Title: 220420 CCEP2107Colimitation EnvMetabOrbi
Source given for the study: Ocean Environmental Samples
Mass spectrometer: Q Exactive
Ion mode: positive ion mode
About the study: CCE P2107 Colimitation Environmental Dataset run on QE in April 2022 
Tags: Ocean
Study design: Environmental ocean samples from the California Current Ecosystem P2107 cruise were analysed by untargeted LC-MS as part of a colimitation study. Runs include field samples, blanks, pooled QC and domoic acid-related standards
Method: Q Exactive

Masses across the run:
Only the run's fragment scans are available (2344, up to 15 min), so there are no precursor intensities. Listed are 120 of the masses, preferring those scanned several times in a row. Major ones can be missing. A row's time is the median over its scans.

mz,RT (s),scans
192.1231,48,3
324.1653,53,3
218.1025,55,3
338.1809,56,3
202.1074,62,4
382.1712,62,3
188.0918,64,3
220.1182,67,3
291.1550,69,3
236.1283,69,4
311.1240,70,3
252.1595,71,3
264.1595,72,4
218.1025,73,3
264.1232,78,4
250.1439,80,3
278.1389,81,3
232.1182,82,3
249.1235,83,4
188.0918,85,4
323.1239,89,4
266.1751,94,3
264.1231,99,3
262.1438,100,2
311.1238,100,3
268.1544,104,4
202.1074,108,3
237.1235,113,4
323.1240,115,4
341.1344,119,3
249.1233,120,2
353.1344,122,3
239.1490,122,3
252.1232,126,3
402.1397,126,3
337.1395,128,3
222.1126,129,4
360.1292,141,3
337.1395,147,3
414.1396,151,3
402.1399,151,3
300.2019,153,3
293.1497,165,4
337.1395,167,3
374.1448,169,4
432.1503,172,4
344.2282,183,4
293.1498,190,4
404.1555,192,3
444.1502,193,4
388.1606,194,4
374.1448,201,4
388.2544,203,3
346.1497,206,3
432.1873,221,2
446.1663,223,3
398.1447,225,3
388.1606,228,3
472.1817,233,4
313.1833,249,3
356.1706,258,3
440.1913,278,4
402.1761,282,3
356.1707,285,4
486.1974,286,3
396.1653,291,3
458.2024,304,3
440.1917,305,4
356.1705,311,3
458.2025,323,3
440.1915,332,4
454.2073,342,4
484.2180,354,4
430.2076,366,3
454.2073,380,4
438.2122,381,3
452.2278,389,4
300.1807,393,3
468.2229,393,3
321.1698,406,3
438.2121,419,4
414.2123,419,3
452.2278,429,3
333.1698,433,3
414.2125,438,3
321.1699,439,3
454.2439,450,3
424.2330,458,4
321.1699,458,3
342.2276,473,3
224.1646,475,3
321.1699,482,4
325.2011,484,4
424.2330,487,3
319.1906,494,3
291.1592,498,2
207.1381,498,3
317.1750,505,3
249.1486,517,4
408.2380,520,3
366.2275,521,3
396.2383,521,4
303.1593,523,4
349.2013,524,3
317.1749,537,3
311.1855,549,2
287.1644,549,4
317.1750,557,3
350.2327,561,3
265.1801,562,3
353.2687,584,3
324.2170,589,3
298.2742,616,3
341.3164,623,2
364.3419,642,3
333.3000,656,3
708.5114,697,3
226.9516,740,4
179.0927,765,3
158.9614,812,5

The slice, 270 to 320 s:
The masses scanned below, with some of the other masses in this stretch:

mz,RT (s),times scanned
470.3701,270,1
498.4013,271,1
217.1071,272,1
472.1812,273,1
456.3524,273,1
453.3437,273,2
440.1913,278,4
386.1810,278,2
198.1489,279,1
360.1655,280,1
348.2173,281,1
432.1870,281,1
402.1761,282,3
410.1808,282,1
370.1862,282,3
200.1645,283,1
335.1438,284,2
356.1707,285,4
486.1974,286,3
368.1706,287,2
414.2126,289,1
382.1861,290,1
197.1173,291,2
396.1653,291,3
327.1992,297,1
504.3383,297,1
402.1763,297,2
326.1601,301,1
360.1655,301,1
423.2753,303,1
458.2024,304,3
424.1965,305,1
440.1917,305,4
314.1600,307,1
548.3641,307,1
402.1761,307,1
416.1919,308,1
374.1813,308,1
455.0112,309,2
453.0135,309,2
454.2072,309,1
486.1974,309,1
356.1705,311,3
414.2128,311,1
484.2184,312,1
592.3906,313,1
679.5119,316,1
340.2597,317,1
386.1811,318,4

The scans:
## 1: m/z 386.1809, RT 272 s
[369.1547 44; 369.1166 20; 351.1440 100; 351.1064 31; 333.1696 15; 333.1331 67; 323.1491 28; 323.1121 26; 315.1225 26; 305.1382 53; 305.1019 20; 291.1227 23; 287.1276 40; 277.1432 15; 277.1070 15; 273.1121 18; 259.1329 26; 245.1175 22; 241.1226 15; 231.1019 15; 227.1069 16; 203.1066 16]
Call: Likely formula C18H24O8 ([M+NH4]+, ion C18H28NO8+).
Peak assignments:
m/z 203.1066 C13H15O2+ loss of C5H13NO6
m/z 227.1069 C15H15O2+
m/z 241.1226 C16H17O2+
m/z 245.1175 C15H17O3+
m/z 259.1329 C16H19O3+
m/z 273.1121 C16H17O4+
m/z 277.1070 C15H17O5+
m/z 277.1432 C16H21O4+ loss of C2H7NO4
m/z 287.1276 C17H19O4+
m/z 291.1227 C16H19O5+
m/z 305.1019 C16H17O6+
m/z 305.1382 C17H21O5+
m/z 315.1225 C18H19O5+
m/z 323.1121 C16H19O7+
m/z 323.1491 C17H23O6+ loss of CH5NO2
m/z 333.1331 C18H21O6+ loss of 2 H2O + NH3
m/z 351.1440 C18H23O7+ loss of H2O + NH3
m/z 369.1547 C18H25O8+ loss of NH3

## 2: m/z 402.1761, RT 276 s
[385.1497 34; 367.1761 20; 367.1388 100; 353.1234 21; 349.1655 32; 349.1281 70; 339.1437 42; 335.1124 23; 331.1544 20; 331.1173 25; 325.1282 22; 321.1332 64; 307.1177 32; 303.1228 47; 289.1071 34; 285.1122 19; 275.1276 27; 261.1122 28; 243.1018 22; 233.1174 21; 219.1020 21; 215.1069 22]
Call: Likely formula C18H24O9 ([M+NH4]+, ion C18H28NO9+).
Peak assignments:
m/z 215.1069 C14H15O2+
m/z 219.1020 C13H15O3+ loss of C5H13NO6
m/z 233.1174 C14H17O3+ loss of C4H11NO6
m/z 243.1018 C15H15O3+
m/z 261.1122 C15H17O4+
m/z 275.1276 C16H19O4+
m/z 285.1122 C17H17O4+
m/z 289.1071 C16H17O5+
m/z 303.1228 C17H19O5+
m/z 307.1177 C16H19O6+
m/z 321.1332 C17H21O6+
m/z 325.1282 C16H21O7+ loss of C2H7NO2
m/z 331.1173 C18H19O6+
m/z 335.1124 C17H19O7+
m/z 339.1437 C17H23O7+ loss of CH5NO2
m/z 349.1281 C18H21O7+ loss of 2 H2O + NH3
m/z 353.1234 C17H21O8+
m/z 367.1388 C18H23O8+ loss of H2O + NH3
m/z 385.1497 C18H25O9+ loss of NH3

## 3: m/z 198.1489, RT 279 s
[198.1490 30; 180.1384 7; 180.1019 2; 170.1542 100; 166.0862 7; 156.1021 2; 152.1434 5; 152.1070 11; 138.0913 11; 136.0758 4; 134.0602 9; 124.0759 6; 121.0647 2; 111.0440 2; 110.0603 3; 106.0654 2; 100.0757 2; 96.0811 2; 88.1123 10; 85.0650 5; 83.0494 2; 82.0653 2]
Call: Composition C11H20NO2+; not identified further.
Peak assignments:
m/z 85.0650 C5H9O+ loss of C6H11NO
m/z 88.1123 C5H14N+ loss of C6H6O2
m/z 124.0759 C7H10NO+ loss of C4H10O
m/z 138.0913 C8H12NO+ loss of C3H8O
m/z 152.1070 C9H14NO+ loss of C2H6O
m/z 152.1434 C10H18N+ loss of CH2O2
m/z 170.1542 C10H20NO+ loss of CO
m/z 180.1384 C11H18NO+ loss of H2O
m/z 198.1490 C11H20NO2+ (precursor)

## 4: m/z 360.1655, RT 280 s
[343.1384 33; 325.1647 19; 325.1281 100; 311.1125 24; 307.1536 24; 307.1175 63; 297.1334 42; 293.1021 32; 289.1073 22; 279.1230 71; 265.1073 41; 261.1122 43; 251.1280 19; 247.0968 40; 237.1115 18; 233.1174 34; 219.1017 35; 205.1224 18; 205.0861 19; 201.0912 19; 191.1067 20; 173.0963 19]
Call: Likely formula C16H22O8 ([M+NH4]+, ion C16H26NO8+).
Peak assignments:
m/z 173.0963 C12H13O+
m/z 191.1067 C12H15O2+ loss of C4H11NO6
m/z 201.0912 C13H13O2+
m/z 205.1224 C13H17O2+ loss of C3H9NO6
m/z 219.1017 C13H15O3+
m/z 233.1174 C14H17O3+
m/z 237.1115 C13H17O4+ loss of C3H9NO4
m/z 247.0968 C14H15O4+
m/z 251.1280 C14H19O4+ loss of C2H7NO4
m/z 261.1122 C15H17O4+
m/z 265.1073 C14H17O5+
m/z 279.1230 C15H19O5+
m/z 289.1073 C16H17O5+
m/z 293.1021 C15H17O6+
m/z 297.1334 C15H21O6+ loss of CH5NO2
m/z 307.1175 C16H19O6+ loss of 2 H2O + NH3
m/z 311.1125 C15H19O7+
m/z 325.1281 C16H21O7+ loss of H2O + NH3
m/z 343.1384 C16H23O8+ loss of NH3

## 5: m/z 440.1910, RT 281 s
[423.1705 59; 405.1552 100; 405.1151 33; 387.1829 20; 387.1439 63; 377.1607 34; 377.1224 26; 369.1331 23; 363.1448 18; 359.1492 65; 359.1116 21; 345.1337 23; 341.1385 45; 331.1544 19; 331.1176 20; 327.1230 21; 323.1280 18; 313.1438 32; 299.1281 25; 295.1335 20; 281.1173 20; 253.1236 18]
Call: Likely formula C21H26O9 ([M+NH4]+, ion C21H30NO9+).
Peak assignments:
m/z 281.1173 C18H17O3+
m/z 295.1335 C19H19O3+
m/z 299.1281 C18H19O4+
m/z 313.1438 C19H21O4+
m/z 323.1280 C20H19O4+
m/z 327.1230 C19H19O5+
m/z 331.1176 C18H19O6+
m/z 331.1544 C19H23O5+ loss of C2H7NO4
m/z 341.1385 C20H21O5+
m/z 345.1337 C19H21O6+
m/z 359.1492 C20H23O6+
m/z 363.1448 C19H23O7+ loss of C2H7NO2
m/z 369.1331 C21H21O6+
m/z 377.1224 C19H21O8+
m/z 377.1607 C20H25O7+ loss of CH5NO2
m/z 387.1439 C21H23O7+ loss of 2 H2O + NH3
m/z 405.1552 C21H25O8+ loss of H2O + NH3

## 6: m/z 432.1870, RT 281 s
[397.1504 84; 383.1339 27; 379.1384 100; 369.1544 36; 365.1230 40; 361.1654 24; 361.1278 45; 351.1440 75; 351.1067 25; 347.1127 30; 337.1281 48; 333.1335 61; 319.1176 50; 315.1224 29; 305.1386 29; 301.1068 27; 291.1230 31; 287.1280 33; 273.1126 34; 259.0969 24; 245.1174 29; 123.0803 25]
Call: Likely formula C19H26O10 ([M+NH4]+, ion C19H30NO10+).
Peak assignments:
m/z 123.0803 C8H11O+
m/z 273.1126 C16H17O4+
m/z 287.1280 C17H19O4+
m/z 291.1230 C16H19O5+
m/z 301.1068 C17H17O5+
m/z 305.1386 C17H21O5+
m/z 315.1224 C18H19O5+
m/z 319.1176 C17H19O6+
m/z 333.1335 C18H21O6+
m/z 337.1281 C17H21O7+
m/z 347.1127 C18H19O7+
m/z 351.1440 C18H23O7+
m/z 361.1278 C19H21O7+
m/z 365.1230 C18H21O8+
m/z 369.1544 C18H25O8+ loss of CH5NO2
m/z 379.1384 C19H23O8+ loss of 2 H2O + NH3
m/z 383.1339 C18H23O9+
m/z 397.1504 C19H25O9+ loss of H2O + NH3

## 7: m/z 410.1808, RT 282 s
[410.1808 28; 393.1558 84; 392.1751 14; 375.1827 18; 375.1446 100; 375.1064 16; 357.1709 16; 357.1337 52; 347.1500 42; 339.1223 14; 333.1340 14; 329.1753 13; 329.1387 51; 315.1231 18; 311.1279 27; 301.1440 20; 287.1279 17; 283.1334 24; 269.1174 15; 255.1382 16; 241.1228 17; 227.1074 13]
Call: Likely formula C20H24O8 ([M+NH4]+, ion C20H28NO8+).
Peak assignments:
m/z 227.1074 C15H15O2+ loss of C5H13NO6
m/z 241.1228 C16H17O2+ loss of C4H11NO6
m/z 255.1382 C17H19O2+ loss of C3H9NO6
m/z 269.1174 C17H17O3+
m/z 283.1334 C18H19O3+
m/z 287.1279 C17H19O4+ loss of C3H9NO4
m/z 301.1440 C18H21O4+ loss of C2H7NO4
m/z 311.1279 C19H19O4+
m/z 315.1231 C18H19O5+
m/z 329.1387 C19H21O5+
m/z 333.1340 C18H21O6+ loss of C2H7NO2
m/z 339.1223 C20H19O5+
m/z 347.1500 C19H23O6+ loss of CH5NO2
m/z 357.1337 C20H21O6+ loss of 2 H2O + NH3
m/z 375.1446 C20H23O7+ loss of H2O + NH3
m/z 393.1558 C20H25O8+ loss of NH3
m/z 410.1808 C20H28NO8+ (precursor)

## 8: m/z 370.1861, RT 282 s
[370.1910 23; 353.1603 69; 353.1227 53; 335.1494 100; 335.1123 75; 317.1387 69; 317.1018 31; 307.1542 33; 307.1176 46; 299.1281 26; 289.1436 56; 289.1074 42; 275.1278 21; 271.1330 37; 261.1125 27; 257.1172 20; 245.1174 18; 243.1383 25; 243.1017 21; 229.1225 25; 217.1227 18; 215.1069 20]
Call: Likely formula C18H24O7 ([M+NH4]+, ion C18H28NO7+).
Peak assignments:
m/z 217.1227 C14H17O2+ loss of C4H11NO5
m/z 229.1225 C15H17O2+
m/z 243.1017 C15H15O3+
m/z 243.1383 C16H19O2+
m/z 245.1174 C15H17O3+
m/z 257.1172 C16H17O3+
m/z 261.1125 C15H17O4+
m/z 271.1330 C17H19O3+
m/z 275.1278 C16H19O4+
m/z 289.1074 C16H17O5+
m/z 289.1436 C17H21O4+
m/z 299.1281 C18H19O4+
m/z 307.1176 C16H19O6+
m/z 307.1542 C17H23O5+ loss of CH5NO2
m/z 317.1387 C18H21O5+ loss of 2 H2O + NH3
m/z 335.1494 C18H23O6+ loss of H2O + NH3
m/z 353.1603 C18H25O7+ loss of NH3

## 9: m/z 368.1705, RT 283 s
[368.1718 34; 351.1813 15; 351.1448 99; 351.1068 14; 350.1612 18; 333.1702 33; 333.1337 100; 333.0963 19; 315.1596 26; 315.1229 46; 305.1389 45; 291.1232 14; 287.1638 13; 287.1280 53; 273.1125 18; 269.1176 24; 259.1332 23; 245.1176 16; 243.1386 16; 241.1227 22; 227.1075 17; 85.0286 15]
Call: Composition C18H26NO7+; not identified further.
Peak assignments:
m/z 85.0286 C4H5O2+
m/z 227.1075 C15H15O2+
m/z 241.1227 C16H17O2+
m/z 243.1386 C16H19O2+ loss of C2H7NO5
m/z 245.1176 C15H17O3+ loss of C3H9NO4
m/z 259.1332 C16H19O3+ loss of C2H7NO4
m/z 269.1176 C17H17O3+
m/z 273.1125 C16H17O4+
m/z 287.1280 C17H19O4+
m/z 291.1232 C16H19O5+ loss of C2H7NO2
m/z 305.1389 C17H21O5+ loss of CH5NO2
m/z 315.1229 C18H19O5+ loss of 2 H2O + NH3
m/z 333.1337 C18H21O6+ loss of H2O + NH3
m/z 350.1612 C18H24NO6+ loss of H2O
m/z 351.1448 C18H23O7+ loss of NH3
m/z 368.1718 C18H26NO7+ (precursor)

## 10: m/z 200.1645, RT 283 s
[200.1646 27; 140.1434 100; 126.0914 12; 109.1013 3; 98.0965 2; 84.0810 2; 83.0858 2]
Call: Composition C11H22NO2+; not identified further.
Peak assignments:
m/z 126.0914 C7H12NO+ loss of C4H10O
m/z 140.1434 C9H18N+ loss of C2H4O2
m/z 200.1646 C11H22NO2+ (precursor)

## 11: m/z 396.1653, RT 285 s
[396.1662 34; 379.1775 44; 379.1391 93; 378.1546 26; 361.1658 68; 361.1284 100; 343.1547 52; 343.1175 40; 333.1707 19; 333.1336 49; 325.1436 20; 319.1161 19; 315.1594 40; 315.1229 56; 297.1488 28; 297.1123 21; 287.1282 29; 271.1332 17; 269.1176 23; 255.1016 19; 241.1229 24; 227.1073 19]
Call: Composition C19H26NO8+; not identified further.
Peak assignments:
m/z 227.1073 C15H15O2+ loss of C4H11NO6
m/z 241.1229 C16H17O2+ loss of C3H9NO6
m/z 255.1016 C16H15O3+
m/z 269.1176 C17H17O3+
m/z 271.1332 C17H19O3+ loss of C2H7NO5
m/z 287.1282 C17H19O4+ loss of C2H7NO4
m/z 297.1123 C18H17O4+
m/z 315.1229 C18H19O5+
m/z 333.1336 C18H21O6+ loss of CH5NO2
m/z 343.1175 C19H19O6+ loss of 2 H2O + NH3
m/z 361.1284 C19H21O7+ loss of H2O + NH3
m/z 378.1546 C19H24NO7+ loss of H2O
m/z 379.1391 C19H23O8+ loss of NH3
m/z 396.1662 C19H26NO8+ (precursor)

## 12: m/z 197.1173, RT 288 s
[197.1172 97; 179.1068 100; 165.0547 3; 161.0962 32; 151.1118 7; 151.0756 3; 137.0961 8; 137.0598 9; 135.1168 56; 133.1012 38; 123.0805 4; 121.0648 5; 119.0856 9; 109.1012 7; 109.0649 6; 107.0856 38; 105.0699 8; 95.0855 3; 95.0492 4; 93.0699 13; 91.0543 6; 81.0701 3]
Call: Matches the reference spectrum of Loliolide. Formula C11H16O3, ion [M+H]+, structure C1(C)(C)CC(O)CC2(C)OC(=O)C=C12. Compound class: Benzofurans.
Peak assignments:
m/z 81.0701 C6H9+ loss of C5H8O3
m/z 91.0543 C7H7+ loss of C4H10O3
m/z 93.0699 C7H9+ loss of C4H8O3
m/z 95.0492 C6H7O+ loss of C5H10O2
m/z 95.0855 C7H11+ loss of C4H6O3
m/z 105.0699 C8H9+ loss of C3H8O3
m/z 107.0856 C8H11+ loss of C3H6O3
m/z 109.0649 C7H9O+ loss of C4H8O2
m/z 109.1012 C8H13+ loss of C3H4O3
m/z 119.0856 C9H11+ loss of C2H6O3
m/z 121.0648 C8H9O+ loss of C3H8O2
m/z 123.0805 C8H11O+ loss of C3H6O2
m/z 135.1168 C10H15+ loss of CH2O3
m/z 137.0598 C8H9O2+ loss of C3H8O
m/z 137.0961 C9H13O+ loss of C2H4O2
m/z 151.0756 C9H11O2+ loss of C2H6O
m/z 151.1118 C10H15O+ loss of CH2O2
m/z 161.0962 C11H13O+ loss of 2 H2O
m/z 179.1068 C11H15O2+ loss of H2O
m/z 197.1172 C11H17O3+ (precursor)

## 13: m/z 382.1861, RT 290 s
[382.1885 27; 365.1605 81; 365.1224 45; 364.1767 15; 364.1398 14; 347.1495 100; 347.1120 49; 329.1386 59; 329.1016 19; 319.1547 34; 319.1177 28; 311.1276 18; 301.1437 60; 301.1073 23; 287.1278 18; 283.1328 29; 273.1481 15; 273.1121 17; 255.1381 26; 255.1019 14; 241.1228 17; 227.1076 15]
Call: Composition C19H28NO7+; not identified further.
Peak assignments:
m/z 241.1228 C16H17O2+
m/z 255.1019 C16H15O3+
m/z 255.1381 C17H19O2+
m/z 273.1121 C16H17O4+
m/z 273.1481 C17H21O3+ loss of C2H7NO4
m/z 283.1328 C18H19O3+
m/z 287.1278 C17H19O4+
m/z 301.1073 C17H17O5+
m/z 301.1437 C18H21O4+
m/z 311.1276 C19H19O4+
m/z 319.1177 C17H19O6+
m/z 319.1547 C18H23O5+ loss of CH5NO2
m/z 329.1386 C19H21O5+ loss of 2 H2O + NH3
m/z 347.1495 C19H23O6+ loss of H2O + NH3
m/z 364.1767 C19H26NO6+ loss of H2O
m/z 365.1605 C19H25O7+ loss of NH3
m/z 382.1885 C19H28NO7+ (precursor)

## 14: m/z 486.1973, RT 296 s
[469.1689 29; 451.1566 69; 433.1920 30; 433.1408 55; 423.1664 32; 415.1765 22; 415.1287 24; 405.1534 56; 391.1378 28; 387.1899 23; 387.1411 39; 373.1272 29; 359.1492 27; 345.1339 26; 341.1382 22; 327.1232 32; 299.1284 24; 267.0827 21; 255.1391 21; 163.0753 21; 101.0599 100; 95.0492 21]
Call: Composition C22H32NO11+; not identified further.
Peak assignments:
m/z 95.0492 C6H7O+
m/z 101.0599 C5H9O2+
m/z 163.0753 C10H11O2+
m/z 255.1391 C17H19O2+
m/z 327.1232 C19H19O5+
m/z 341.1382 C20H21O5+
m/z 345.1339 C19H21O6+
m/z 359.1492 C20H23O6+
m/z 387.1899 C18H29NO8+•
m/z 423.1664 C21H27O9+ loss of CH5NO2

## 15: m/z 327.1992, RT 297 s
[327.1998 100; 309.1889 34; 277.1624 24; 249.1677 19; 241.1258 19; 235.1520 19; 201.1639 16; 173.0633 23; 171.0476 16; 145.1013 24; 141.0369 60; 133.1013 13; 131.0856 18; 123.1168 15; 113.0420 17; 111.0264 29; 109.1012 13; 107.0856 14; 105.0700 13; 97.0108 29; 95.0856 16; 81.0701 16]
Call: Composition C18H31O3S+; not identified further.
Peak assignments:
m/z 81.0701 C6H9+
m/z 95.0856 C7H11+
m/z 97.0108 C5H5S+
m/z 105.0700 C8H9+
m/z 107.0856 C8H11+
m/z 109.1012 C8H13+
m/z 111.0264 C6H7S+
m/z 113.0420 C6H9S+
m/z 123.1168 C9H15+
m/z 131.0856 C10H11+
m/z 141.0369 C7H9OS+ loss of C11H22O2
m/z 171.0476 C8H11O2S+ loss of C10H20O
m/z 173.0633 C8H13O2S+ loss of C10H18O
m/z 201.1639 C15H21+
m/z 235.1520 C15H23S+ loss of C3H8O3
m/z 241.1258 C13H21O2S+ loss of C5H10O
m/z 249.1677 C16H25S+ loss of C2H6O3
m/z 277.1624 C17H25OS+
m/z 309.1889 C18H29O2S+ loss of H2O
m/z 327.1998 C18H31O3S+ (precursor)

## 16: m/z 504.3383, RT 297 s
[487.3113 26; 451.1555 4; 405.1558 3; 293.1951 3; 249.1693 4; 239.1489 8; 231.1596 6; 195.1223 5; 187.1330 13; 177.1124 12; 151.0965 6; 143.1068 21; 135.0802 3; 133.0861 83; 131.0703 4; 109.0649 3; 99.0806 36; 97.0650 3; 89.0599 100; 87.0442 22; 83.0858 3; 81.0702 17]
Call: Likely formula C22H46O11 ([M+NH4]+, ion C22H50NO11+). Class: Organooxygen compounds.
Peak assignments:
m/z 81.0702 C6H9+
m/z 87.0442 C4H7O2+
m/z 89.0599 C4H9O2+
m/z 99.0806 C6H11O+
m/z 131.0703 C6H11O3+
m/z 143.1068 C8H15O2+
m/z 151.0965 C6H15O4+
m/z 177.1124 C8H17O4+
m/z 187.1330 C10H19O3+
m/z 195.1223 C8H19O5+
m/z 231.1596 C12H23O4+
m/z 239.1489 C10H23O6+
m/z 487.3113 C22H47O11+ loss of NH3

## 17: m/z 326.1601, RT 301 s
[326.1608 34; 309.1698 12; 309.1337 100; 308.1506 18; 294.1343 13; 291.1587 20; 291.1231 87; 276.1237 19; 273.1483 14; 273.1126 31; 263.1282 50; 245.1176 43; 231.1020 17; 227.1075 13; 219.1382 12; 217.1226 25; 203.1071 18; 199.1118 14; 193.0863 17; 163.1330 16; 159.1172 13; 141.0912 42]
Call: Composition C16H24NO6+; not identified further.
Peak assignments:
m/z 141.0912 C8H13O2+ loss of C8H11NO4
m/z 159.1172 C12H15+ loss of C4H9NO6
m/z 163.1330 C8H19O3+ loss of C8H5NO3
m/z 193.0863 C11H13O3+ loss of C5H11NO3
m/z 199.1118 C14H15O+
m/z 203.1071 C13H15O2+ loss of C3H9NO4
m/z 217.1226 C14H17O2+ loss of C2H7NO4
m/z 219.1382 C14H19O2+ loss of C2H5NO4
m/z 227.1075 C15H15O2+
m/z 231.1020 C14H15O3+
m/z 245.1176 C15H17O3+
m/z 263.1282 C15H19O4+ loss of CH5NO2
m/z 273.1126 C16H17O4+ loss of 2 H2O + NH3
m/z 276.1237 C15H18NO4+
m/z 291.1231 C16H19O5+ loss of H2O + NH3
m/z 294.1343 C15H20NO5+ loss of CH4O
m/z 309.1337 C16H21O6+ loss of NH3
m/z 326.1608 C16H24NO6+ (precursor)

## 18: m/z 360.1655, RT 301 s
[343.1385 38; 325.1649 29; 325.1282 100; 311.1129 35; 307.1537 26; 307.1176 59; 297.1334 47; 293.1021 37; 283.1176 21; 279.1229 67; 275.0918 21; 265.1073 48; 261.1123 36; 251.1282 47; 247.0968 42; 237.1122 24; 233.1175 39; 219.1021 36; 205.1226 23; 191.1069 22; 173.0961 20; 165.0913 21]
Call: Likely formula C16H22O8 ([M+NH4]+, ion C16H26NO8+).
Peak assignments:
m/z 165.0913 C10H13O2+ loss of C6H13NO6
m/z 173.0961 C12H13O+
m/z 191.1069 C12H15O2+ loss of C4H11NO6
m/z 205.1226 C13H17O2+ loss of C3H9NO6
m/z 219.1021 C13H15O3+
m/z 233.1175 C14H17O3+
m/z 237.1122 C13H17O4+ loss of C3H9NO4
m/z 247.0968 C14H15O4+
m/z 251.1282 C14H19O4+ loss of C2H7NO4
m/z 261.1123 C15H17O4+
m/z 265.1073 C14H17O5+
m/z 275.0918 C15H15O5+
m/z 279.1229 C15H19O5+
m/z 283.1176 C14H19O6+ loss of C2H7NO2
m/z 293.1021 C15H17O6+
m/z 297.1334 C15H21O6+ loss of CH5NO2
m/z 307.1176 C16H19O6+ loss of 2 H2O + NH3
m/z 311.1129 C15H19O7+
m/z 325.1282 C16H21O7+ loss of H2O + NH3
m/z 343.1385 C16H23O8+ loss of NH3

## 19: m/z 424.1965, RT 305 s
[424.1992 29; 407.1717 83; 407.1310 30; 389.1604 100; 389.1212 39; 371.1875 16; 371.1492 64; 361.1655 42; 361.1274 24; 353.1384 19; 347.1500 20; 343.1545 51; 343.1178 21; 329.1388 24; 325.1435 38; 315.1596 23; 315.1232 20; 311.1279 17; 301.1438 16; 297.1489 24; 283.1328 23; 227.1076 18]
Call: Likely formula C21H26O8 ([M+NH4]+, ion C21H30NO8+).
Peak assignments:
m/z 227.1076 C15H15O2+ loss of C6H15NO6
m/z 283.1328 C18H19O3+
m/z 297.1489 C19H21O3+
m/z 301.1438 C18H21O4+ loss of C3H9NO4
m/z 311.1279 C19H19O4+
m/z 315.1232 C18H19O5+
m/z 315.1596 C19H23O4+ loss of C2H7NO4
m/z 325.1435 C20H21O4+
m/z 329.1388 C19H21O5+
m/z 343.1178 C19H19O6+
m/z 343.1545 C20H23O5+
m/z 347.1500 C19H23O6+ loss of C2H7NO2
m/z 353.1384 C21H21O5+
m/z 361.1655 C20H25O6+ loss of CH5NO2
m/z 371.1492 C21H23O6+ loss of 2 H2O + NH3
m/z 389.1604 C21H25O7+ loss of H2O + NH3
m/z 407.1717 C21H27O8+ loss of NH3
m/z 424.1992 C21H30NO8+ (precursor)

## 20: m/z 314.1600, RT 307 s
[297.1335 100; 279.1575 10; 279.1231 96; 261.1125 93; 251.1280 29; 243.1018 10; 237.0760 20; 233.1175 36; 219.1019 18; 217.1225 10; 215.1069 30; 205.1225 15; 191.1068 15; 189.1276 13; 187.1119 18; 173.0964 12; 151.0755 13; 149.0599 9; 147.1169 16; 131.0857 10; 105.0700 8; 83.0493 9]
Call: Likely formula C15H20O6 ([M+NH4]+, ion C15H24NO6+).
Peak assignments:
m/z 83.0493 C5H7O+
m/z 105.0700 C8H9+
m/z 131.0857 C10H11+ loss of C5H13NO6
m/z 147.1169 C11H15+ loss of C4H9NO6
m/z 149.0599 C9H9O2+ loss of C6H15NO4
m/z 151.0755 C9H11O2+ loss of C6H13NO4
m/z 173.0964 C12H13O+
m/z 187.1119 C13H15O+
m/z 189.1276 C13H17O+ loss of C2H7NO5
m/z 191.1068 C12H15O2+ loss of C3H9NO4
m/z 205.1225 C13H17O2+ loss of C2H7NO4
m/z 215.1069 C14H15O2+
m/z 217.1225 C14H17O2+
m/z 219.1019 C13H15O3+
m/z 233.1175 C14H17O3+
m/z 237.0760 C12H13O5+
m/z 243.1018 C15H15O3+
m/z 251.1280 C14H19O4+ loss of CH5NO2
m/z 261.1125 C15H17O4+ loss of 2 H2O + NH3
m/z 279.1231 C15H19O5+ loss of H2O + NH3
m/z 297.1335 C15H21O6+ loss of NH3

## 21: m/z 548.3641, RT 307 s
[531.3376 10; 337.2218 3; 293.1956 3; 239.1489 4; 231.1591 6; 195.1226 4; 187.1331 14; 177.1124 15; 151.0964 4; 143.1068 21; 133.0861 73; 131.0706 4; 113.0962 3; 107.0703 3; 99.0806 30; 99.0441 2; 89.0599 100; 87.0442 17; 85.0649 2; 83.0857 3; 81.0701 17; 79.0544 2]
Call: Likely formula C24H50O12 ([M+NH4]+, ion C24H54NO12+). Class: Organooxygen compounds.
Peak assignments:
m/z 81.0701 C6H9+
m/z 87.0442 C4H7O2+
m/z 89.0599 C4H9O2+
m/z 99.0806 C6H11O+
m/z 143.1068 C8H15O2+
m/z 177.1124 C8H17O4+
m/z 187.1331 C10H19O3+
m/z 195.1226 C8H19O5+
m/z 231.1591 C12H23O4+
m/z 531.3376 C24H51O12+ loss of NH3

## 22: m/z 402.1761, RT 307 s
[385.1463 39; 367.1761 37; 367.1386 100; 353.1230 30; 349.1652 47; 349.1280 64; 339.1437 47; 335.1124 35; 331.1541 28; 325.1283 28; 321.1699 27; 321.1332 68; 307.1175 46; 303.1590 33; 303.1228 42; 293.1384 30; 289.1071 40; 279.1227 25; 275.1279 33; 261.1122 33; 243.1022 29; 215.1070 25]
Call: Likely formula C18H24O9 ([M+NH4]+, ion C18H28NO9+).
Peak assignments:
m/z 215.1070 C14H15O2+
m/z 243.1022 C15H15O3+
m/z 261.1122 C15H17O4+
m/z 275.1279 C16H19O4+
m/z 279.1227 C15H19O5+ loss of C3H9NO4
m/z 289.1071 C16H17O5+
m/z 293.1384 C16H21O5+ loss of C2H7NO4
m/z 303.1228 C17H19O5+
m/z 307.1175 C16H19O6+
m/z 321.1332 C17H21O6+
m/z 325.1283 C16H21O7+ loss of C2H7NO2
m/z 335.1124 C17H19O7+
m/z 339.1437 C17H23O7+ loss of CH5NO2
m/z 349.1280 C18H21O7+ loss of 2 H2O + NH3
m/z 353.1230 C17H21O8+
m/z 367.1386 C18H23O8+ loss of H2O + NH3

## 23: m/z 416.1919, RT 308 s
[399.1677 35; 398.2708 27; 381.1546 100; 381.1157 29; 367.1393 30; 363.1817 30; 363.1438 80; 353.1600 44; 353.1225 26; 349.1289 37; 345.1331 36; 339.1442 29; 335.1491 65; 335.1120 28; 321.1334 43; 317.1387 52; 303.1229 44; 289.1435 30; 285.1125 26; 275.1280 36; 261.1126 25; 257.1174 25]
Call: Likely formula C19H26O9 ([M+NH4]+, ion C19H30NO9+).
Peak assignments:
m/z 257.1174 C16H17O3+
m/z 275.1280 C16H19O4+
m/z 285.1125 C17H17O4+
m/z 289.1435 C17H21O4+
m/z 303.1229 C17H19O5+
m/z 317.1387 C18H21O5+
m/z 321.1334 C17H21O6+
m/z 335.1120 C17H19O7+
m/z 335.1491 C18H23O6+
m/z 339.1442 C17H23O7+ loss of C2H7NO2
m/z 345.1331 C19H21O6+
m/z 349.1289 C18H21O7+
m/z 353.1225 C17H21O8+
m/z 353.1600 C18H25O7+ loss of CH5NO2
m/z 363.1438 C19H23O7+ loss of 2 H2O + NH3
m/z 367.1393 C18H23O8+
m/z 381.1546 C19H25O8+ loss of H2O + NH3

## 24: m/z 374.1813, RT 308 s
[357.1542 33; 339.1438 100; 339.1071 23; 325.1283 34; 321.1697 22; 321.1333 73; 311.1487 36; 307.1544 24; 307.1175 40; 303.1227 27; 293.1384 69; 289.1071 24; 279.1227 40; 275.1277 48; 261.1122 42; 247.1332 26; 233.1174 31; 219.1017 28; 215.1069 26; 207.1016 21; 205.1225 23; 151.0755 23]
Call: Likely formula C17H24O8 ([M+NH4]+, ion C17H28NO8+).
Peak assignments:
m/z 151.0755 C9H11O2+
m/z 205.1225 C13H17O2+ loss of C4H11NO6
m/z 207.1016 C12H15O3+ loss of C5H13NO5
m/z 215.1069 C14H15O2+
m/z 233.1174 C14H17O3+
m/z 247.1332 C15H19O3+
m/z 261.1122 C15H17O4+
m/z 275.1277 C16H19O4+
m/z 279.1227 C15H19O5+
m/z 289.1071 C16H17O5+
m/z 293.1384 C16H21O5+
m/z 303.1227 C17H19O5+
m/z 307.1175 C16H19O6+
m/z 311.1487 C16H23O6+ loss of CH5NO2
m/z 321.1333 C17H21O6+ loss of 2 H2O + NH3
m/z 325.1283 C16H21O7+
m/z 339.1438 C17H23O7+ loss of H2O + NH3
m/z 357.1542 C17H25O8+ loss of NH3

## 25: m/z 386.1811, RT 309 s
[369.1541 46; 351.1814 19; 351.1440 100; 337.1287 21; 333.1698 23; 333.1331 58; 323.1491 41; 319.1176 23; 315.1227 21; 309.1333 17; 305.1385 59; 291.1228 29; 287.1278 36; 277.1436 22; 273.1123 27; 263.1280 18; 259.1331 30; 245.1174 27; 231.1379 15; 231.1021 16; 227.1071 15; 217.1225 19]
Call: Likely formula C18H24O8 ([M+NH4]+, ion C18H28NO8+).
Peak assignments:
m/z 217.1225 C14H17O2+ loss of C4H11NO6
m/z 227.1071 C15H15O2+
m/z 231.1379 C15H19O2+ loss of C3H9NO6
m/z 245.1174 C15H17O3+
m/z 259.1331 C16H19O3+
m/z 263.1280 C15H19O4+ loss of C3H9NO4
m/z 273.1123 C16H17O4+
m/z 277.1436 C16H21O4+ loss of C2H7NO4
m/z 287.1278 C17H19O4+
m/z 291.1228 C16H19O5+
m/z 305.1385 C17H21O5+
m/z 309.1333 C16H21O6+ loss of C2H7NO2
m/z 315.1227 C18H19O5+
m/z 319.1176 C17H19O6+
m/z 323.1491 C17H23O6+ loss of CH5NO2
m/z 333.1331 C18H21O6+ loss of 2 H2O + NH3
m/z 337.1287 C17H21O7+
m/z 351.1440 C18H23O7+ loss of H2O + NH3
m/z 369.1541 C18H25O8+ loss of NH3

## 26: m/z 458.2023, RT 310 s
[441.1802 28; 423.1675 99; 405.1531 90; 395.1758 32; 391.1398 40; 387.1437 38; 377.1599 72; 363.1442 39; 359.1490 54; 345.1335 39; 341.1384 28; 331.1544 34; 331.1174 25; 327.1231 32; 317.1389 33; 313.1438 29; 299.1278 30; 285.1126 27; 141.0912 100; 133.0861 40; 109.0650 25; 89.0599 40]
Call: Likely formula C21H28O10 ([M+NH4]+, ion C21H32NO10+).
Peak assignments:
m/z 89.0599 C4H9O2+
m/z 109.0650 C7H9O+
m/z 141.0912 C8H13O2+
m/z 299.1278 C18H19O4+
m/z 313.1438 C19H21O4+
m/z 317.1389 C18H21O5+
m/z 327.1231 C19H19O5+
m/z 331.1174 C18H19O6+
m/z 331.1544 C19H23O5+
m/z 341.1384 C20H21O5+
m/z 345.1335 C19H21O6+
m/z 359.1490 C20H23O6+
m/z 363.1442 C19H23O7+
m/z 377.1599 C20H25O7+
m/z 387.1437 C21H23O7+
m/z 391.1398 C20H23O8+

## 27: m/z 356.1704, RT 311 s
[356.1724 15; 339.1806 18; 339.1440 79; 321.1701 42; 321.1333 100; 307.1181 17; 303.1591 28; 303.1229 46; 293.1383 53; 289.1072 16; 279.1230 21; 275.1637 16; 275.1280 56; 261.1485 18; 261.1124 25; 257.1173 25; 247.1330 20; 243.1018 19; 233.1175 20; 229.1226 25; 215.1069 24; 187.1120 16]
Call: Likely formula C17H22O7 ([M+NH4]+, ion C17H26NO7+).
Peak assignments:
m/z 187.1120 C13H15O+ loss of C4H11NO6
m/z 215.1069 C14H15O2+
m/z 229.1226 C15H17O2+
m/z 233.1175 C14H17O3+ loss of C3H9NO4
m/z 243.1018 C15H15O3+
m/z 247.1330 C15H19O3+ loss of C2H7NO4
m/z 257.1173 C16H17O3+
m/z 261.1124 C15H17O4+
m/z 261.1485 C16H21O3+ loss of CH5NO4
m/z 275.1280 C16H19O4+
m/z 279.1230 C15H19O5+ loss of C2H7NO2
m/z 289.1072 C16H17O5+
m/z 293.1383 C16H21O5+ loss of CH5NO2
m/z 303.1229 C17H19O5+ loss of 2 H2O + NH3
m/z 307.1181 C16H19O6+
m/z 321.1333 C17H21O6+ loss of H2O + NH3
m/z 339.1440 C17H23O7+ loss of NH3
m/z 356.1724 C17H26NO7+ (precursor)

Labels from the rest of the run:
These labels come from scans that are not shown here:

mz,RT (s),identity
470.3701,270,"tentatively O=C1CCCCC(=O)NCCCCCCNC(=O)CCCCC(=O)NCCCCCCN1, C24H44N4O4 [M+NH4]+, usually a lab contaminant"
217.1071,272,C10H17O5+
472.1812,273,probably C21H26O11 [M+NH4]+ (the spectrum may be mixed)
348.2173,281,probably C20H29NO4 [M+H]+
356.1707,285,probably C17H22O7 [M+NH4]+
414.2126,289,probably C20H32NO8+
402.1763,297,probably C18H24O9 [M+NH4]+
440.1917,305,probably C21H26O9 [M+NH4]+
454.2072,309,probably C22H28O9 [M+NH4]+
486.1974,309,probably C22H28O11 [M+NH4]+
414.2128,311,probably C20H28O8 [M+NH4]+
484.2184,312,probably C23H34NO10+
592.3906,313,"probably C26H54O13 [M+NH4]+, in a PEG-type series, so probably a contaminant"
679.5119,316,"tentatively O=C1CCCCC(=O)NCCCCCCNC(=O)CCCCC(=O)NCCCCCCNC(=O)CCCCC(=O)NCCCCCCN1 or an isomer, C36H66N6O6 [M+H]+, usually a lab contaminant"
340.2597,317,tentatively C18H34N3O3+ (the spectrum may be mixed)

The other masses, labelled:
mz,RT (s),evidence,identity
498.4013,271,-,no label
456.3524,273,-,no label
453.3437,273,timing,"probably [M+H]+ of the molecule that gives 470.3701 (tentatively O=C1CCCCC(=O)NCCCCCCNC(=O)CCCCC(=O)NCCCCCCN1), usually a lab contaminant"
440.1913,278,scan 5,probably C21H26O9 [M+NH4]+
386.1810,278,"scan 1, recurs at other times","probably C18H24O8 [M+NH4]+ (perhaps background, or a peak's tail)"
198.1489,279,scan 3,C11H20NO2+
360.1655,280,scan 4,probably C16H22O8 [M+NH4]+
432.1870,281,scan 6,probably C19H26O10 [M+NH4]+
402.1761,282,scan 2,probably C18H24O9 [M+NH4]+
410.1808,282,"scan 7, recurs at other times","probably C20H24O8 [M+NH4]+ (perhaps background, or a peak's tail)"
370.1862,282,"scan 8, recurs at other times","probably C18H24O7 [M+NH4]+ (perhaps background, or a peak's tail)"
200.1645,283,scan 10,C11H22NO2+
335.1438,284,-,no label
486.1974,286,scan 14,C22H32NO11+
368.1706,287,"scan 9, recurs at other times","C18H26NO7+ (perhaps background, or a peak's tail)"
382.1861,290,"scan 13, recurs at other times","C19H28NO7+ (perhaps background, or a peak's tail)"
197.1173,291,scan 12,"putatively Loliolide, C11H16O3 [M+H]+"
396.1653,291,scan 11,C19H26NO8+
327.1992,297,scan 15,C18H31O3S+
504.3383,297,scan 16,"probably C22H46O11 [M+NH4]+, in a PEG-type series, so probably a contaminant"
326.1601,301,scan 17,C16H24NO6+
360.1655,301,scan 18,probably C16H22O8 [M+NH4]+
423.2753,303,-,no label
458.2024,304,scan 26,probably C21H28O10 [M+NH4]+
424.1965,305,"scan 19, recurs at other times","probably C21H26O8 [M+NH4]+ (perhaps background, or a peak's tail)"
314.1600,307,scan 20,probably C15H20O6 [M+NH4]+
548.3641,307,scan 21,"probably C24H50O12 [M+NH4]+, in a PEG-type series, so probably a contaminant"
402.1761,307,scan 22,probably C18H24O9 [M+NH4]+
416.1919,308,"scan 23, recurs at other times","probably C19H26O9 [M+NH4]+ (perhaps background, or a peak's tail)"
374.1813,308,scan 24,probably C17H24O8 [M+NH4]+
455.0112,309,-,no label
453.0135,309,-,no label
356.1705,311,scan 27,probably C17H22O7 [M+NH4]+
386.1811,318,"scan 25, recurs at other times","probably C18H24O8 [M+NH4]+ (perhaps background, or a peak's tail)"

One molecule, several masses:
- At 270 s, 2 masses probably come from one molecule, tentatively O=C1CCCCC(=O)NCCCCCCNC(=O)CCCCC(=O)NCCCCCCN1 (C24H44N4O4), usually a lab contaminant: 470.3701 [M+NH4]+ and 453.3437 [M+H]+.